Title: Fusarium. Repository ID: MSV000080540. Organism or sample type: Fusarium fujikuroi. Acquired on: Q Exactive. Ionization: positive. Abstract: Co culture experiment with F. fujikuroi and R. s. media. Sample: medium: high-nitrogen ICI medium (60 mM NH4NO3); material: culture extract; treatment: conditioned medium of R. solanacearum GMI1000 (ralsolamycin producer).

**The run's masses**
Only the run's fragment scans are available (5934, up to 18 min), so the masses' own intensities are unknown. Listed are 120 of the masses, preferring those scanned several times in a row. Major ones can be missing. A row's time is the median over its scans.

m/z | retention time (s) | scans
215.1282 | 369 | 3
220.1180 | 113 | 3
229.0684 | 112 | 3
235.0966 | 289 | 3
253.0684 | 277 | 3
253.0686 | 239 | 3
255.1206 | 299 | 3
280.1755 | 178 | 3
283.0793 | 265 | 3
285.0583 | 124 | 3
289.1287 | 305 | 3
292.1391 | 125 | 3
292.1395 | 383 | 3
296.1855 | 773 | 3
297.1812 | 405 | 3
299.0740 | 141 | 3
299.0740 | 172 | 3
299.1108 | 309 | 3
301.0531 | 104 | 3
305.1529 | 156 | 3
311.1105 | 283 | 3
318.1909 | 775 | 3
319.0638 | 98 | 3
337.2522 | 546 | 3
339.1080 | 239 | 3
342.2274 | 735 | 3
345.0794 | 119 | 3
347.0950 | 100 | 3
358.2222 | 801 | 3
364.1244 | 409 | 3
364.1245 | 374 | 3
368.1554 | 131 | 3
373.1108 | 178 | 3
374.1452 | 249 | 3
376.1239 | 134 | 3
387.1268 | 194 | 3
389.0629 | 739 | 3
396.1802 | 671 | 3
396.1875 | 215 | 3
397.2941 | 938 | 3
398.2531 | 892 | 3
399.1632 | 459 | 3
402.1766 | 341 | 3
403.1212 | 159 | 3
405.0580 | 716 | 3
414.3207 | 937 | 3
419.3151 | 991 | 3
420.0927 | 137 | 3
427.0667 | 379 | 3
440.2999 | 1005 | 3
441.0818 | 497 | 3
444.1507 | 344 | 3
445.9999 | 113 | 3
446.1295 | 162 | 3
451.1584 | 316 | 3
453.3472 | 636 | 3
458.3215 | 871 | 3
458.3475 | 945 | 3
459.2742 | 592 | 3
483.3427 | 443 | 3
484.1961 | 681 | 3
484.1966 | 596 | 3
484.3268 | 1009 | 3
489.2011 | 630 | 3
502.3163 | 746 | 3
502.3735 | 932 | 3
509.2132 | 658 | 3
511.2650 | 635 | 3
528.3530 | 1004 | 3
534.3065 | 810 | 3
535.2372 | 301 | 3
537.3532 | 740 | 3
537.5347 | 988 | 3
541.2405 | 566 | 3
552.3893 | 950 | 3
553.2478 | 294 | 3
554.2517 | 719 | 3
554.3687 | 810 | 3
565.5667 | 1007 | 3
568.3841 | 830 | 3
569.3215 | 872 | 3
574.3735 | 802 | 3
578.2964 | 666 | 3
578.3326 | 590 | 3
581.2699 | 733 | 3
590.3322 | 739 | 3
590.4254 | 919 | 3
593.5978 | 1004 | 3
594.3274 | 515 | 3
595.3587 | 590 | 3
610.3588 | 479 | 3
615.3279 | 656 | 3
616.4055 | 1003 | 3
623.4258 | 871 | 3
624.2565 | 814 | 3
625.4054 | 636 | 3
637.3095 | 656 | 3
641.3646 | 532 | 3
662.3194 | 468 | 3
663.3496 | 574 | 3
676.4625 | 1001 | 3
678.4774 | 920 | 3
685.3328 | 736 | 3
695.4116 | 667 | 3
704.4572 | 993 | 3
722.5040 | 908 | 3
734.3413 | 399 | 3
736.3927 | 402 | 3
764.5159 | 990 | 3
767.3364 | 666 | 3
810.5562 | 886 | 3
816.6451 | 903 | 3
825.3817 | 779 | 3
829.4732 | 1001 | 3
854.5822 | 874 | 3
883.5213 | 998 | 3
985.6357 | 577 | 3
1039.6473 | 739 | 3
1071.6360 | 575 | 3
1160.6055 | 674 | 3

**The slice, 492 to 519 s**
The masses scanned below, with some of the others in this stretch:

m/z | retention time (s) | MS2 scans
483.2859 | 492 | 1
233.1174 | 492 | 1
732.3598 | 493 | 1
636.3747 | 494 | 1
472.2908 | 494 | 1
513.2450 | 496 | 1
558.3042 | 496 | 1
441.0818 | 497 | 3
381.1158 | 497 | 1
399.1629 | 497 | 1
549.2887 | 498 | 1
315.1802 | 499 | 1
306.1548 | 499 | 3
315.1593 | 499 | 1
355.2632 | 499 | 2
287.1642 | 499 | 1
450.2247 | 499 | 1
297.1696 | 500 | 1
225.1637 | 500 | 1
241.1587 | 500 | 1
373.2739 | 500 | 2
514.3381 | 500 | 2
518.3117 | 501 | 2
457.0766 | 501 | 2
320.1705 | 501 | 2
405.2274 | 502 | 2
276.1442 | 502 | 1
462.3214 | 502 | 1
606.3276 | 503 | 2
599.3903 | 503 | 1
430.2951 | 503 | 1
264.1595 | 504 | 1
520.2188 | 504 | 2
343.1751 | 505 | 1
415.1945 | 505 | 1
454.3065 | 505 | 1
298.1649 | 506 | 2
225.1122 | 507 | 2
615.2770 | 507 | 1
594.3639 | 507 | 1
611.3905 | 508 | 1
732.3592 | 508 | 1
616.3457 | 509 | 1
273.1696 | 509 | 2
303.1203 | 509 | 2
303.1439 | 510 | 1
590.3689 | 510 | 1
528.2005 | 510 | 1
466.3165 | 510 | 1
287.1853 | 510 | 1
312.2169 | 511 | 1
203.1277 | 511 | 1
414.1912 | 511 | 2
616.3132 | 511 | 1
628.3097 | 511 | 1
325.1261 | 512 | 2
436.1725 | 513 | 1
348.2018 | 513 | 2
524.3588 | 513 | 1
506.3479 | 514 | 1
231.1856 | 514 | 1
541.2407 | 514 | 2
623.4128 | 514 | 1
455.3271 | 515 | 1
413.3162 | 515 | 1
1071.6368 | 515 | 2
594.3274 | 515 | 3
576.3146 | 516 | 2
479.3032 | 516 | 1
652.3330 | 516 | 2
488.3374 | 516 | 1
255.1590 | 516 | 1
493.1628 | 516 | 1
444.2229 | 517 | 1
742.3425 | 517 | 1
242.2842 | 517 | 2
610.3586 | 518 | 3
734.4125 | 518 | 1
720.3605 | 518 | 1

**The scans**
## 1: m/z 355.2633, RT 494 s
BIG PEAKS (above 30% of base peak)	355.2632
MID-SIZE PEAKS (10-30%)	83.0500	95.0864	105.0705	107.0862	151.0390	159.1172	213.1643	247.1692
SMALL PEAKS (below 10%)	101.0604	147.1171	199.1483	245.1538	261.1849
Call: Ion C24H35O2+, likely [M+H-2H2O]+ of C24H38O4; structure open. Confidence 0.93. Likely class: Steroids and steroid derivatives.
Peak assignments:
  83.0500 C5H7O+
  95.0864 C7H11+
  101.0604 C5H9O2+
  105.0705 C8H9+
  107.0862 C8H11+
  147.1171 C11H15+
  159.1172 C12H15+
  199.1483 C15H19+
  213.1643 C16H21+
  245.1538 C16H21O2+
  247.1692 C16H23O2+
  261.1849 C17H25O2+
  355.2632 C24H35O2+ (precursor)

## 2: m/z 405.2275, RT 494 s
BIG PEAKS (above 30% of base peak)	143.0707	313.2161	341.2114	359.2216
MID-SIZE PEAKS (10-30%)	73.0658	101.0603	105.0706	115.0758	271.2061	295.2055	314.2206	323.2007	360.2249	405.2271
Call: Ion C23H33O6+, likely [M+H]+ of C23H32O6; structure open. Confidence 0.88.
Peak assignments:
  73.0658 C4H9O+
  101.0603 C5H9O2+
  105.0706 C8H9+
  115.0758 C6H11O2+
  271.2061 C19H27O+
  295.2055 C21H27O+
  313.2161 C21H29O2+
  323.2007 C22H27O2+
  341.2114 C22H29O3+
  359.2216 C22H31O4+
  405.2271 C23H33O6+ (precursor)

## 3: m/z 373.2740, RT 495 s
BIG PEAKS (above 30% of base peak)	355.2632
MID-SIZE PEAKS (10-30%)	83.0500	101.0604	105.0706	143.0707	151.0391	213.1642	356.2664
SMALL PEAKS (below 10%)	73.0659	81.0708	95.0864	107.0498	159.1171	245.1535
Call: Ion formula C24H37O3+; adduct and structure open. Confidence 1.00. Likely class: Steroids and steroid derivatives.
Peak assignments:
  73.0659 C4H9O+
  81.0708 C6H9+
  83.0500 C5H7O+
  95.0864 C7H11+
  101.0604 C5H9O2+
  105.0706 C8H9+
  107.0498 C7H7O+
  151.0391 C8H7O3+
  159.1171 C12H15+
  213.1642 C16H21+
  245.1535 C16H21O2+
  355.2632 C24H35O2+

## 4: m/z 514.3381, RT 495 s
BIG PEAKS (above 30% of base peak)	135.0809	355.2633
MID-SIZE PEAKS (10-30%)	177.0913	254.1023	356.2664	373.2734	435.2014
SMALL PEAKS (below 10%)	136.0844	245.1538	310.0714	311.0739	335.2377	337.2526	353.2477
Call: Ion C27H48NO8+, likely [M+NH4]+ of C27H44O8; structure open. Confidence 0.77. Likely class: Steroids and steroid derivatives.
Ranked candidates for C27H44O8 [M+NH4]+:
  0.07 CC(CCC(=O)OC(=O)C(O)CO)C1CCC2C3C(O)CC4CC(O)CCC4(C)C3CC(O)C12C
  0.04 CC(CCC(=O)O)C1CCC2C3C(O)CC4CC(OC(=O)OCCO)CCC4(C)C3CC(O)C12C (in silico)
  0.89 other
Peak assignments:
  135.0809 C9H11O+
  177.0913 C11H13O2+
  245.1538 C16H21O2+
  254.1023 C12H16NO5+
  335.2377 C24H31O+
  337.2526 C24H33O+
  353.2477 C24H33O2+
  355.2633 C24H35O2+
  373.2734 C24H37O3+

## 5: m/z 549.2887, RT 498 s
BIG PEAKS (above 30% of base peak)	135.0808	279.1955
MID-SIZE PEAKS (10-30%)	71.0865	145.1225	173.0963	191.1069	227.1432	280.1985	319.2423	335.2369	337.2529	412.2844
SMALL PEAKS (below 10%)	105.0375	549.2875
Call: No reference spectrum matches. No formula scored well. Small ions: 135.0808 C9H11O+.

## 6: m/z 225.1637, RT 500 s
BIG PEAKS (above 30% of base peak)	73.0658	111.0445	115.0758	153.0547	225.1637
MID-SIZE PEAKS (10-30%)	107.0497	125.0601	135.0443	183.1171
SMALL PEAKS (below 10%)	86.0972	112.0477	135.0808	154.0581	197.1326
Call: Ion formula probably C17H21+. The call may need more than this one scan. Some main peaks are unassigned, so the spectrum may be mixed.

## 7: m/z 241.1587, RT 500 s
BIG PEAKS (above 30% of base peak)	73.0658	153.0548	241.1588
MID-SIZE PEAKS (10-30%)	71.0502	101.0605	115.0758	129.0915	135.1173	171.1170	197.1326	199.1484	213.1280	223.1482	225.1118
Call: Ion formula probably C17H21O+. Confidence 0.79.
Peak assignments:
  71.0502 C4H7O+
  73.0658 C4H9O+
  135.1173 C10H15+
  171.1170 C13H15+
  197.1326 C15H17+
  199.1484 C15H19+
  213.1280 C15H17O+
  223.1482 C17H19+
  241.1588 C17H21O+ (precursor)

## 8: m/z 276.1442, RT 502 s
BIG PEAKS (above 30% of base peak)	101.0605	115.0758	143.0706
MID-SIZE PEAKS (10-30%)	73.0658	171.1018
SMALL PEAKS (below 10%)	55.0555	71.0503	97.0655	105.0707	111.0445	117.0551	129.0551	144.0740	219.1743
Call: Ion formula probably C12H22NO6+. Confidence 0.52.
Peak assignments:
  71.0503 C4H7O+
  73.0658 C4H9O+
  101.0605 C5H9O2+
  105.0707 C8H9+
  115.0758 C6H11O2+
  129.0551 C6H9O3+
  171.1018 C9H15O3+

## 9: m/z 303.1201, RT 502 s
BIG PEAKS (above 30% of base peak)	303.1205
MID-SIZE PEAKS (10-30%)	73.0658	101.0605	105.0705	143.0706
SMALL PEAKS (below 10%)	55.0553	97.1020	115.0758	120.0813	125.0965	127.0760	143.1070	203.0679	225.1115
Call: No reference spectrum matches. No formula scored well. Small ions: 143.1070 C8H15O2+, 127.0760 C7H11O2+, 125.0965 C8H13O+, 120.0813 C8H10N+, 115.0758 C6H11O2+, 105.0705 C8H9+, 101.0605 C5H9O2+, 97.1020 C7H13+. Possible markers: 120.0813 (phenylalanine immonium).

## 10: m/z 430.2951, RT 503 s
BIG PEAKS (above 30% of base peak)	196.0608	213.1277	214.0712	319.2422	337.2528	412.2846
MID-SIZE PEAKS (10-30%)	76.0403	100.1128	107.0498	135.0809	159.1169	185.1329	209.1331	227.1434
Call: Tentatively glycocholic acid, CC(CCC(=O)NCC(=O)O)C1CCC2C3C(O)CC4CC(O)CCC4(C)C3CC(O)C12C or a related isomer (C26H43NO6, [M+H-2H2O]+). Confidence 0.69.
Ranked candidates for C26H43NO6 [M+H-2H2O]+:
  0.16 glycocholic acid, CC(CCC(=O)NCC(=O)O)C1CCC2C3C(O)CC4CC(O)CCC4(C)C3CC(O)C12C
  0.03 glycohyocholic acid, CC(CCC(=O)NCC(=O)O)C1CCC2C3C(O)C(O)C4CC(O)CCC4(C)C3CCC12C
  0.81 other
Peak assignments:
  76.0403 C2H6NO2+
  100.1128 C6H14N+
  107.0498 C7H7O+
  135.0809 C9H11O+
  159.1169 C12H15+
  185.1329 C14H17+
  196.0608 C9H10NO4+
  209.1331 C16H17+
  213.1277 C15H17O+
  227.1434 C16H19O+
  319.2422 C24H31+
  337.2528 C24H33O+
  412.2846 C26H38NO3+

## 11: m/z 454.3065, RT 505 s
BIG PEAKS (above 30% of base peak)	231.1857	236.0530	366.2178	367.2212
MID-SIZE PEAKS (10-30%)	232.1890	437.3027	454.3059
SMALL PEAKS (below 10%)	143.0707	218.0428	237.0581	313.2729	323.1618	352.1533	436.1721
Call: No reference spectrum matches. No formula scored well.

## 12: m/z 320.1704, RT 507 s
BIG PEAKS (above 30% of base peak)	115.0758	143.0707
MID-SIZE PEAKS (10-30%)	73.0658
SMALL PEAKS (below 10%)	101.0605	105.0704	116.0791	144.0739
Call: Ion C14H26NO7+, likely [M+NH4]+ of C14H22O7; structure open. Confidence 0.85.
Peak assignments:
  73.0658 C4H9O+
  115.0758 C6H11O2+

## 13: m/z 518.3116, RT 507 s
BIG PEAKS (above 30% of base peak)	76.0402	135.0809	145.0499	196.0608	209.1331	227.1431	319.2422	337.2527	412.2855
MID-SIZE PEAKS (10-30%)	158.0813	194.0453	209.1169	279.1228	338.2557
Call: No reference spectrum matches. Candidate ion formulas, none certain: C29H44NO7+ 0.71. If C29H44NO7+: peaks explained: 412.2855 C26H38NO3+, 337.2527 C24H33O+, 319.2422 C24H31+, 279.1228 C15H19O5+, 227.1431 C16H19O+, 209.1331 C16H17+, 196.0608 C9H10NO4+, 194.0453 C9H8NO4+, 158.0813 C7H12NO3+, 145.0499 C6H9O4+, 135.0809 C9H11O+.

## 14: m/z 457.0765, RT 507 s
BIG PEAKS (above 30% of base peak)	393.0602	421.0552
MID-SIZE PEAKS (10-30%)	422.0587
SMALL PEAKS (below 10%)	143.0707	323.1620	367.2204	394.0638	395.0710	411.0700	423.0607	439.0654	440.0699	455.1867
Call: Ion formula probably C22H17O11+. Confidence 0.63.
Peak assignments:
  393.0602 C21H13O8+
  421.0552 C22H13O9+

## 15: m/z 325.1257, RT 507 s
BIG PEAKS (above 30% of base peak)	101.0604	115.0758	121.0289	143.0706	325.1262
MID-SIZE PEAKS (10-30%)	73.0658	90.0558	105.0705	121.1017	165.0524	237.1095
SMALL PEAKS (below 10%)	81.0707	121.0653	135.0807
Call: Ion C14H22NaO7+, likely [M+Na]+ of C14H22O7; structure open. Confidence 0.89.
Peak assignments:
  73.0658 C4H9O+
  81.0707 C6H9+
  101.0604 C5H9O2+
  105.0705 C8H9+
  115.0758 C6H11O2+
  121.0289 C7H5O2+
  121.0653 C8H9O+
  121.1017 C9H13+
  135.0807 C9H11O+
  165.0524 C7H10NaO3+
  237.1095 C11H18NaO4+
  325.1262 C14H22NaO7+ (precursor)

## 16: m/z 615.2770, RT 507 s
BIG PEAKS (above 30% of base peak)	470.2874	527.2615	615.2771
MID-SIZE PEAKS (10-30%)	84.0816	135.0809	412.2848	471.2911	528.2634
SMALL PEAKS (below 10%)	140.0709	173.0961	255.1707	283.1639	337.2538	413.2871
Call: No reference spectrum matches. No formula scored well. Small ions: 140.0709 C7H10NO2+, 135.0809 C9H11O+, 84.0816 C5H10N+. Possible markers: 84.0816 (lysine or pipecolate immonium).

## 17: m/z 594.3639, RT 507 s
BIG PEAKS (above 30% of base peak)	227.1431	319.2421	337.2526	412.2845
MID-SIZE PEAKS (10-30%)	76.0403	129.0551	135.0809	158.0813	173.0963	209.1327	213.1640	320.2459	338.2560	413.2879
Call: Ion C32H52NO9+, likely [M+H]+ of C32H51NO9; structure open. Confidence 0.79.
Peak assignments:
  76.0403 C2H6NO2+
  129.0551 C6H9O3+
  135.0809 C9H11O+
  158.0813 C7H12NO3+
  173.0963 C12H13O+
  209.1327 C16H17+
  213.1640 C16H21+
  227.1431 C16H19O+
  319.2421 C24H31+
  337.2526 C24H33O+
  412.2845 C26H38NO3+

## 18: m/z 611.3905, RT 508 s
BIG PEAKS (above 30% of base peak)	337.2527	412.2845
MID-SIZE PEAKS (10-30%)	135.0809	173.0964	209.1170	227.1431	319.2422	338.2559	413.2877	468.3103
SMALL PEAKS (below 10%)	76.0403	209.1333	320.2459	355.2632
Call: Ion C32H55N2O9+, likely [M+NH4]+ of C32H51NO9; structure open. Confidence 0.79. Likely class: Steroids and steroid derivatives.
Peak assignments:
  76.0403 C2H6NO2+
  135.0809 C9H11O+
  173.0964 C12H13O+
  209.1170 C12H17O3+
  209.1333 C16H17+
  227.1431 C16H19O+
  319.2422 C24H31+
  355.2632 C24H35O2+
  412.2845 C23H40O6+•

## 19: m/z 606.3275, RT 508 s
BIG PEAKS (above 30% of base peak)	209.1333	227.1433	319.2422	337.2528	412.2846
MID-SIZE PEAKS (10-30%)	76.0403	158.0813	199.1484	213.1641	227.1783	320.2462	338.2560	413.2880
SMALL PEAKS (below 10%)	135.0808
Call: Ion formula probably C32H48NO10+. Confidence 0.55.
Peak assignments:
  76.0403 C2H6NO2+
  135.0808 C9H11O+
  158.0813 C7H12NO3+
  199.1484 C15H19+
  209.1333 C16H17+
  213.1641 C16H21+
  227.1433 C16H19O+
  319.2422 C24H31+
  337.2528 C24H33O+
  412.2846 C26H38NO3+

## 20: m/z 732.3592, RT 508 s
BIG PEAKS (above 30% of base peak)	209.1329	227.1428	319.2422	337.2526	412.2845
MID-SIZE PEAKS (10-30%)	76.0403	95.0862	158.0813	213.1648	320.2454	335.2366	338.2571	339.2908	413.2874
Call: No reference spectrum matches. No formula scored well. Small ions: 95.0862 C7H11+, 76.0403 C2H6NO2+.

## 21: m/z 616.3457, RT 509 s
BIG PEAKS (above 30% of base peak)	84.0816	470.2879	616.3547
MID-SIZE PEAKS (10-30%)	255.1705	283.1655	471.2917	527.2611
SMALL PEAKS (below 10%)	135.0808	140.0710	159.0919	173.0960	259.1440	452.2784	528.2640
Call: Appears at about the same time as scan 18, and together they fit one molecule, C32H51NO9, as [M+NH4]+ there and [M+Na]+ here. Going by this scan only: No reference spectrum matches. No formula scored well. Small ions: 140.0710 C7H10NO2+, 135.0808 C9H11O+, 84.0816 C5H10N+. Possible markers: 84.0816 (lysine or pipecolate immonium).

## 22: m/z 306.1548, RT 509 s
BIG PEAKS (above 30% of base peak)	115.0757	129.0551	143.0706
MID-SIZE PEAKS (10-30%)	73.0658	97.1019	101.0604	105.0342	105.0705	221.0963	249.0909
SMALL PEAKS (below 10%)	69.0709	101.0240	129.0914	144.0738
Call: Ion formula probably C13H24NO7+. Confidence 0.67.
Peak assignments:
  69.0709 C5H9+
  73.0658 C4H9O+
  97.1019 C7H13+
  101.0240 C4H5O3+
  101.0604 C5H9O2+
  105.0342 C7H5O+
  105.0705 C8H9+
  115.0757 C6H11O2+
  129.0551 C6H9O3+
  129.0914 C7H13O2+

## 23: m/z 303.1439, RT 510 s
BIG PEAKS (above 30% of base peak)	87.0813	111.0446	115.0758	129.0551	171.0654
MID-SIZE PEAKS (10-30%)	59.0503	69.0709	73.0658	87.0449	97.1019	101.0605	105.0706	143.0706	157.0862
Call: Ion formula probably C14H23O7+. This ion alone may not settle the call. Confidence 0.77.
Peak assignments:
  59.0503 C3H7O+
  69.0709 C5H9+
  73.0658 C4H9O+
  87.0449 C4H7O2+
  87.0813 C5H11O+
  97.1019 C7H13+
  101.0605 C5H9O2+
  105.0706 C8H9+
  111.0446 C6H7O2+
  115.0758 C6H11O2+
  129.0551 C6H9O3+
  157.0862 C8H13O3+
  171.0654 C8H11O4+

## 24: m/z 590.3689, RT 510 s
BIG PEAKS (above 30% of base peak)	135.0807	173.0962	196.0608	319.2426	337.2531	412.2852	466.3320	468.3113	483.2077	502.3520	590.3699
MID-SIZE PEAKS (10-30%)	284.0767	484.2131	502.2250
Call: Ion C33H52NO8+, likely [M+H]+ of C33H51NO8; structure open. Confidence 0.81.
Ranked candidates for C33H51NO8 [M+H]+:
  0.10 CC(CCC(=O)NCC(=O)O)C1CCC2C3C(=O)CC4CC(OC(=O)CCCCCC(=O)O)CCC4(C)C3CCC12C (in silico)
  0.90 other
Peak assignments:
  135.0807 C9H11O+
  173.0962 C12H13O+
  196.0608 C9H10NO4+
  284.0767 C12H14NO7+
  319.2426 C24H31+
  337.2531 C24H33O+
  412.2852 C26H38NO3+
  466.3320 C30H44NO3+
  468.3113 C29H42NO4+
  590.3699 C33H52NO8+ (precursor)

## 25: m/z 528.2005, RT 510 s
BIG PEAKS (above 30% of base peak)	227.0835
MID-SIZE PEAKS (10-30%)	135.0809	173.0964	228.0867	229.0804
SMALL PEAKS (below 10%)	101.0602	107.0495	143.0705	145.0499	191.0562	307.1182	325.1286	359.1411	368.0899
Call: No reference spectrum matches. Candidate ion formulas, none certain: C23H34N3O9S+ 0.17. Small ions: 135.0809 C9H11O+.

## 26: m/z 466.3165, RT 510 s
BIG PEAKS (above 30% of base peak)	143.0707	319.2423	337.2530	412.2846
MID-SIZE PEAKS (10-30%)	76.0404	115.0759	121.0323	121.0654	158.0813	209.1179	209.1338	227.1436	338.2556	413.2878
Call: Ion formula probably C26H44NO6+. This ion alone may not settle the call. Confidence 0.88.
Peak assignments:
  76.0404 C2H6NO2+
  115.0759 C6H11O2+
  121.0654 C8H9O+
  158.0813 C7H12NO3+
  209.1179 C12H17O3+
  209.1338 C16H17+
  227.1436 C16H19O+
  319.2423 C24H31+
  337.2530 C24H33O+
  412.2846 C26H38NO3+

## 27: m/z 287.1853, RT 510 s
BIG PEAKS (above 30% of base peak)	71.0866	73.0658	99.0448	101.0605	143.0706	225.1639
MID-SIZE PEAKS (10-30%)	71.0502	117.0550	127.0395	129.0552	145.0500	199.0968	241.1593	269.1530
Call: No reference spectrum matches. No formula scored well. Small ions: 129.0552 C6H9O3+, 127.0395 C6H7O3+, 117.0550 C5H9O3+, 101.0605 C5H9O2+, 99.0448 C5H7O2+.

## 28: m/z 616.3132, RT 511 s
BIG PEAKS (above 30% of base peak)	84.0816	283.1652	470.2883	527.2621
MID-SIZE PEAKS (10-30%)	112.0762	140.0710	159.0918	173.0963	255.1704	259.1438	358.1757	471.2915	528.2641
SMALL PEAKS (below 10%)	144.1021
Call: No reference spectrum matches. No formula scored well. Small ions: 159.0918 C10H11N2+, 144.1021 C7H14NO2+, 140.0710 C7H10NO2+, 112.0762 C6H10NO+, 84.0816 C5H10N+. Possible markers: 84.0816 (lysine or pipecolate immonium).

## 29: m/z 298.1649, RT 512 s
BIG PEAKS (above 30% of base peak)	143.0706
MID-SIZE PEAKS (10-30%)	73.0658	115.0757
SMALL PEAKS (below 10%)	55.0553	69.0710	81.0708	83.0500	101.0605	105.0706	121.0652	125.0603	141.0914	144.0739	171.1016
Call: Ion C15H24NO5+, likely [M+NH4]+ of C15H20O5; structure open. Confidence 0.85.
Peak assignments:
  73.0658 C4H9O+
  81.0708 C6H9+
  83.0500 C5H7O+
  101.0605 C5H9O2+
  105.0706 C8H9+
  115.0757 C6H11O2+

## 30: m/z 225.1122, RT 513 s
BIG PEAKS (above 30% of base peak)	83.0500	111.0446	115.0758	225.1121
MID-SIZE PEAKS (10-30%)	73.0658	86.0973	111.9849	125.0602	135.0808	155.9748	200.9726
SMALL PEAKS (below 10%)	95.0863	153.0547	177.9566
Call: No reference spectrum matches. No formula scored well. Small ions: 135.0808 C9H11O+, 125.0602 C7H9O2+, 115.0758 C6H11O2+, 111.0446 C6H7O2+, 95.0863 C7H11+, 86.0973 C5H12N+, 83.0500 C5H7O+.

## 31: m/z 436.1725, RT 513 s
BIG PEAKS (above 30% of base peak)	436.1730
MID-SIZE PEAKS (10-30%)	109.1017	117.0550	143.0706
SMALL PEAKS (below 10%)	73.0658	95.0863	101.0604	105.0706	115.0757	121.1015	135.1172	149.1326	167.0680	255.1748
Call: Ion formula probably C23H27NNaO6+. Confidence 0.60.
Ranked candidates for C23H27NO6 [M+Na]+:
  0.09 CC1(C)CC(=O)C(C(c2ccccc2[N+](=O)[O-])C2C(=O)CC(C)(C)CC2=O)C(=O)C1
  0.05 CC1(C)CC(=O)C(C(c2cccc([N+](=O)[O-])c2)C2C(=O)CC(C)(C)CC2=O)C(=O)C1
  0.86 other
Peak assignments:
  73.0658 C4H9O+
  95.0863 C7H11+
  101.0604 C5H9O2+
  105.0706 C8H9+
  109.1017 C8H13+
  115.0757 C6H11O2+
  117.0550 C5H9O3+
  121.1015 C9H13+
  135.1172 C10H15+
  149.1326 C11H17+
  167.0680 C7H12NaO3+
  255.1748 C18H23O+
  436.1730 C23H27NNaO6+ (precursor)

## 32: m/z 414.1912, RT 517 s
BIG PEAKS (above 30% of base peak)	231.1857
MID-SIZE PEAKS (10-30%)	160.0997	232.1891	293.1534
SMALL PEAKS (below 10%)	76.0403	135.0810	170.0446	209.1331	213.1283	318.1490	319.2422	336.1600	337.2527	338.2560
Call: Ion formula C23H28NO6+; adduct and structure open. This scan alone may not settle the call. Some main peaks are unassigned, so the spectrum may be mixed.

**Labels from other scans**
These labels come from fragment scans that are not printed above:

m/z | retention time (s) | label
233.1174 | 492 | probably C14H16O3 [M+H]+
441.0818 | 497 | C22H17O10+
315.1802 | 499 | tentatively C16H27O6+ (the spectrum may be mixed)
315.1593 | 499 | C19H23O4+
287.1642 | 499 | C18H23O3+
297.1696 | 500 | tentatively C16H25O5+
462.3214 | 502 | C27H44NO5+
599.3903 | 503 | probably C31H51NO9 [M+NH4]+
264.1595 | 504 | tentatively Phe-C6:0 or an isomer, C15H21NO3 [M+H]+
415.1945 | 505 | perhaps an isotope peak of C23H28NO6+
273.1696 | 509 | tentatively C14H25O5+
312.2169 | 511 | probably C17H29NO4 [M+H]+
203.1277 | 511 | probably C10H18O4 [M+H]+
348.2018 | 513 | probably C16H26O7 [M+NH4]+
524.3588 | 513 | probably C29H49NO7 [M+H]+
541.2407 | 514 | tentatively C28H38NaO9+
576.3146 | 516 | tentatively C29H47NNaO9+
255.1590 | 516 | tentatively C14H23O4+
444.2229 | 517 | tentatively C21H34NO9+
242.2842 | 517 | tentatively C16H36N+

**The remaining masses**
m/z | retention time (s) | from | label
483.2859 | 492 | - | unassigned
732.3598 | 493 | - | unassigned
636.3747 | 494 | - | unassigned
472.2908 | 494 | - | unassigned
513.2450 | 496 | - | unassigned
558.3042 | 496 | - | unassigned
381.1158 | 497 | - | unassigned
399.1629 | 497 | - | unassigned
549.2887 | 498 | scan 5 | unassigned
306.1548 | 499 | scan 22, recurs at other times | tentatively C13H24NO7+ (perhaps background, or a peak's tail)
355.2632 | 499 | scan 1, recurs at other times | probably C24H38O4 [M+H-2H2O]+ (perhaps background, or a peak's tail)
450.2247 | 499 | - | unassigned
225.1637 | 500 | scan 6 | tentatively C17H21+ (the spectrum may be mixed)
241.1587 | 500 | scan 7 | tentatively C17H21O+
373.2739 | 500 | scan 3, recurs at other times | C24H37O3+ (perhaps background, or a peak's tail)
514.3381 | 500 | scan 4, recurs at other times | probably C27H44O8 [M+NH4]+ (perhaps background, or a peak's tail)
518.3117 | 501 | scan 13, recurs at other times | unassigned (perhaps background, or a peak's tail)
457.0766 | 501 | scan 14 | tentatively C22H17O11+
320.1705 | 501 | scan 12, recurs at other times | probably C14H22O7 [M+NH4]+ (perhaps background, or a peak's tail)
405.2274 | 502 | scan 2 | probably C23H32O6 [M+H]+
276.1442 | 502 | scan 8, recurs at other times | tentatively C12H22NO6+ (perhaps background, or a peak's tail)
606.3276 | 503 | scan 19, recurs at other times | tentatively C32H48NO10+ (perhaps background, or a peak's tail)
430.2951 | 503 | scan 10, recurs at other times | tentatively glycocholic acid or an isomer, C26H43NO6 [M+H-2H2O]+ (perhaps background, or a peak's tail)
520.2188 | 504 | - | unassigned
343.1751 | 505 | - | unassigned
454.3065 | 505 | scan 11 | unassigned
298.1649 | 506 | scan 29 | probably C15H20O5 [M+NH4]+
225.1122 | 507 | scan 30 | unassigned
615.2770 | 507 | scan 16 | unassigned
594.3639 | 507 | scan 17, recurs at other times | probably C32H51NO9 [M+H]+ (perhaps background, or a peak's tail)
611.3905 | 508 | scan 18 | probably C32H51NO9 [M+NH4]+
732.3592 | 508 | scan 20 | unassigned
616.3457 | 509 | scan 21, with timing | probably [M+Na]+ of the molecule that gives 611.3905 (C32H51NO9)
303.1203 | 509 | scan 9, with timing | probably [M+Na]+ of the molecule that gives 298.1649 (C15H20O5)
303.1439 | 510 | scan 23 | tentatively C14H23O7+
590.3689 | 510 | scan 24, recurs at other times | probably C33H51NO8 [M+H]+ (perhaps background, or a peak's tail)
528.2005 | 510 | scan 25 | unassigned
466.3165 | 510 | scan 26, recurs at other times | tentatively C26H44NO6+ (perhaps background, or a peak's tail)
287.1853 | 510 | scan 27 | unassigned
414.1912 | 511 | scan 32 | probably C23H28NO6+ (the spectrum may be mixed)
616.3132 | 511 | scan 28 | unassigned
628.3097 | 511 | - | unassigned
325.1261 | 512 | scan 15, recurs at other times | probably C14H22O7 [M+Na]+ (perhaps background, or a peak's tail)
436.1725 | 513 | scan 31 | tentatively C23H27NNaO6+
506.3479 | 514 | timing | probably [M+H-H2O]+ of the molecule that gives 524.3588 (C29H49NO7)
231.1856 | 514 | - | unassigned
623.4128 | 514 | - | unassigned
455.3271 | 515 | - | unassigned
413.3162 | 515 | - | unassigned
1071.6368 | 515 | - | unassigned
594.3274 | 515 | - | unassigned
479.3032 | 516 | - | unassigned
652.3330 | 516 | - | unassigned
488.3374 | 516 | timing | probably [M+H-2H2O]+ of the molecule that gives 524.3588 (C29H49NO7)
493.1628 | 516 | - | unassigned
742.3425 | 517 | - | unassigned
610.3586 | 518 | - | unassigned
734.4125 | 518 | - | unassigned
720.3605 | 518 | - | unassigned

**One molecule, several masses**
- At 506 s, 2 masses probably come from one molecule, C15H20O5: 298.1649 [M+NH4]+ and 303.1203 [M+Na]+.
- At 508 s, 2 masses probably come from one molecule, C32H51NO9: 611.3905 [M+NH4]+ and 616.3457 [M+Na]+.
- At 513 s, 3 masses probably come from one molecule, C29H49NO7: 524.3588 [M+H]+, 506.3479 [M+H-H2O]+ and 488.3374 [M+H-2H2O]+.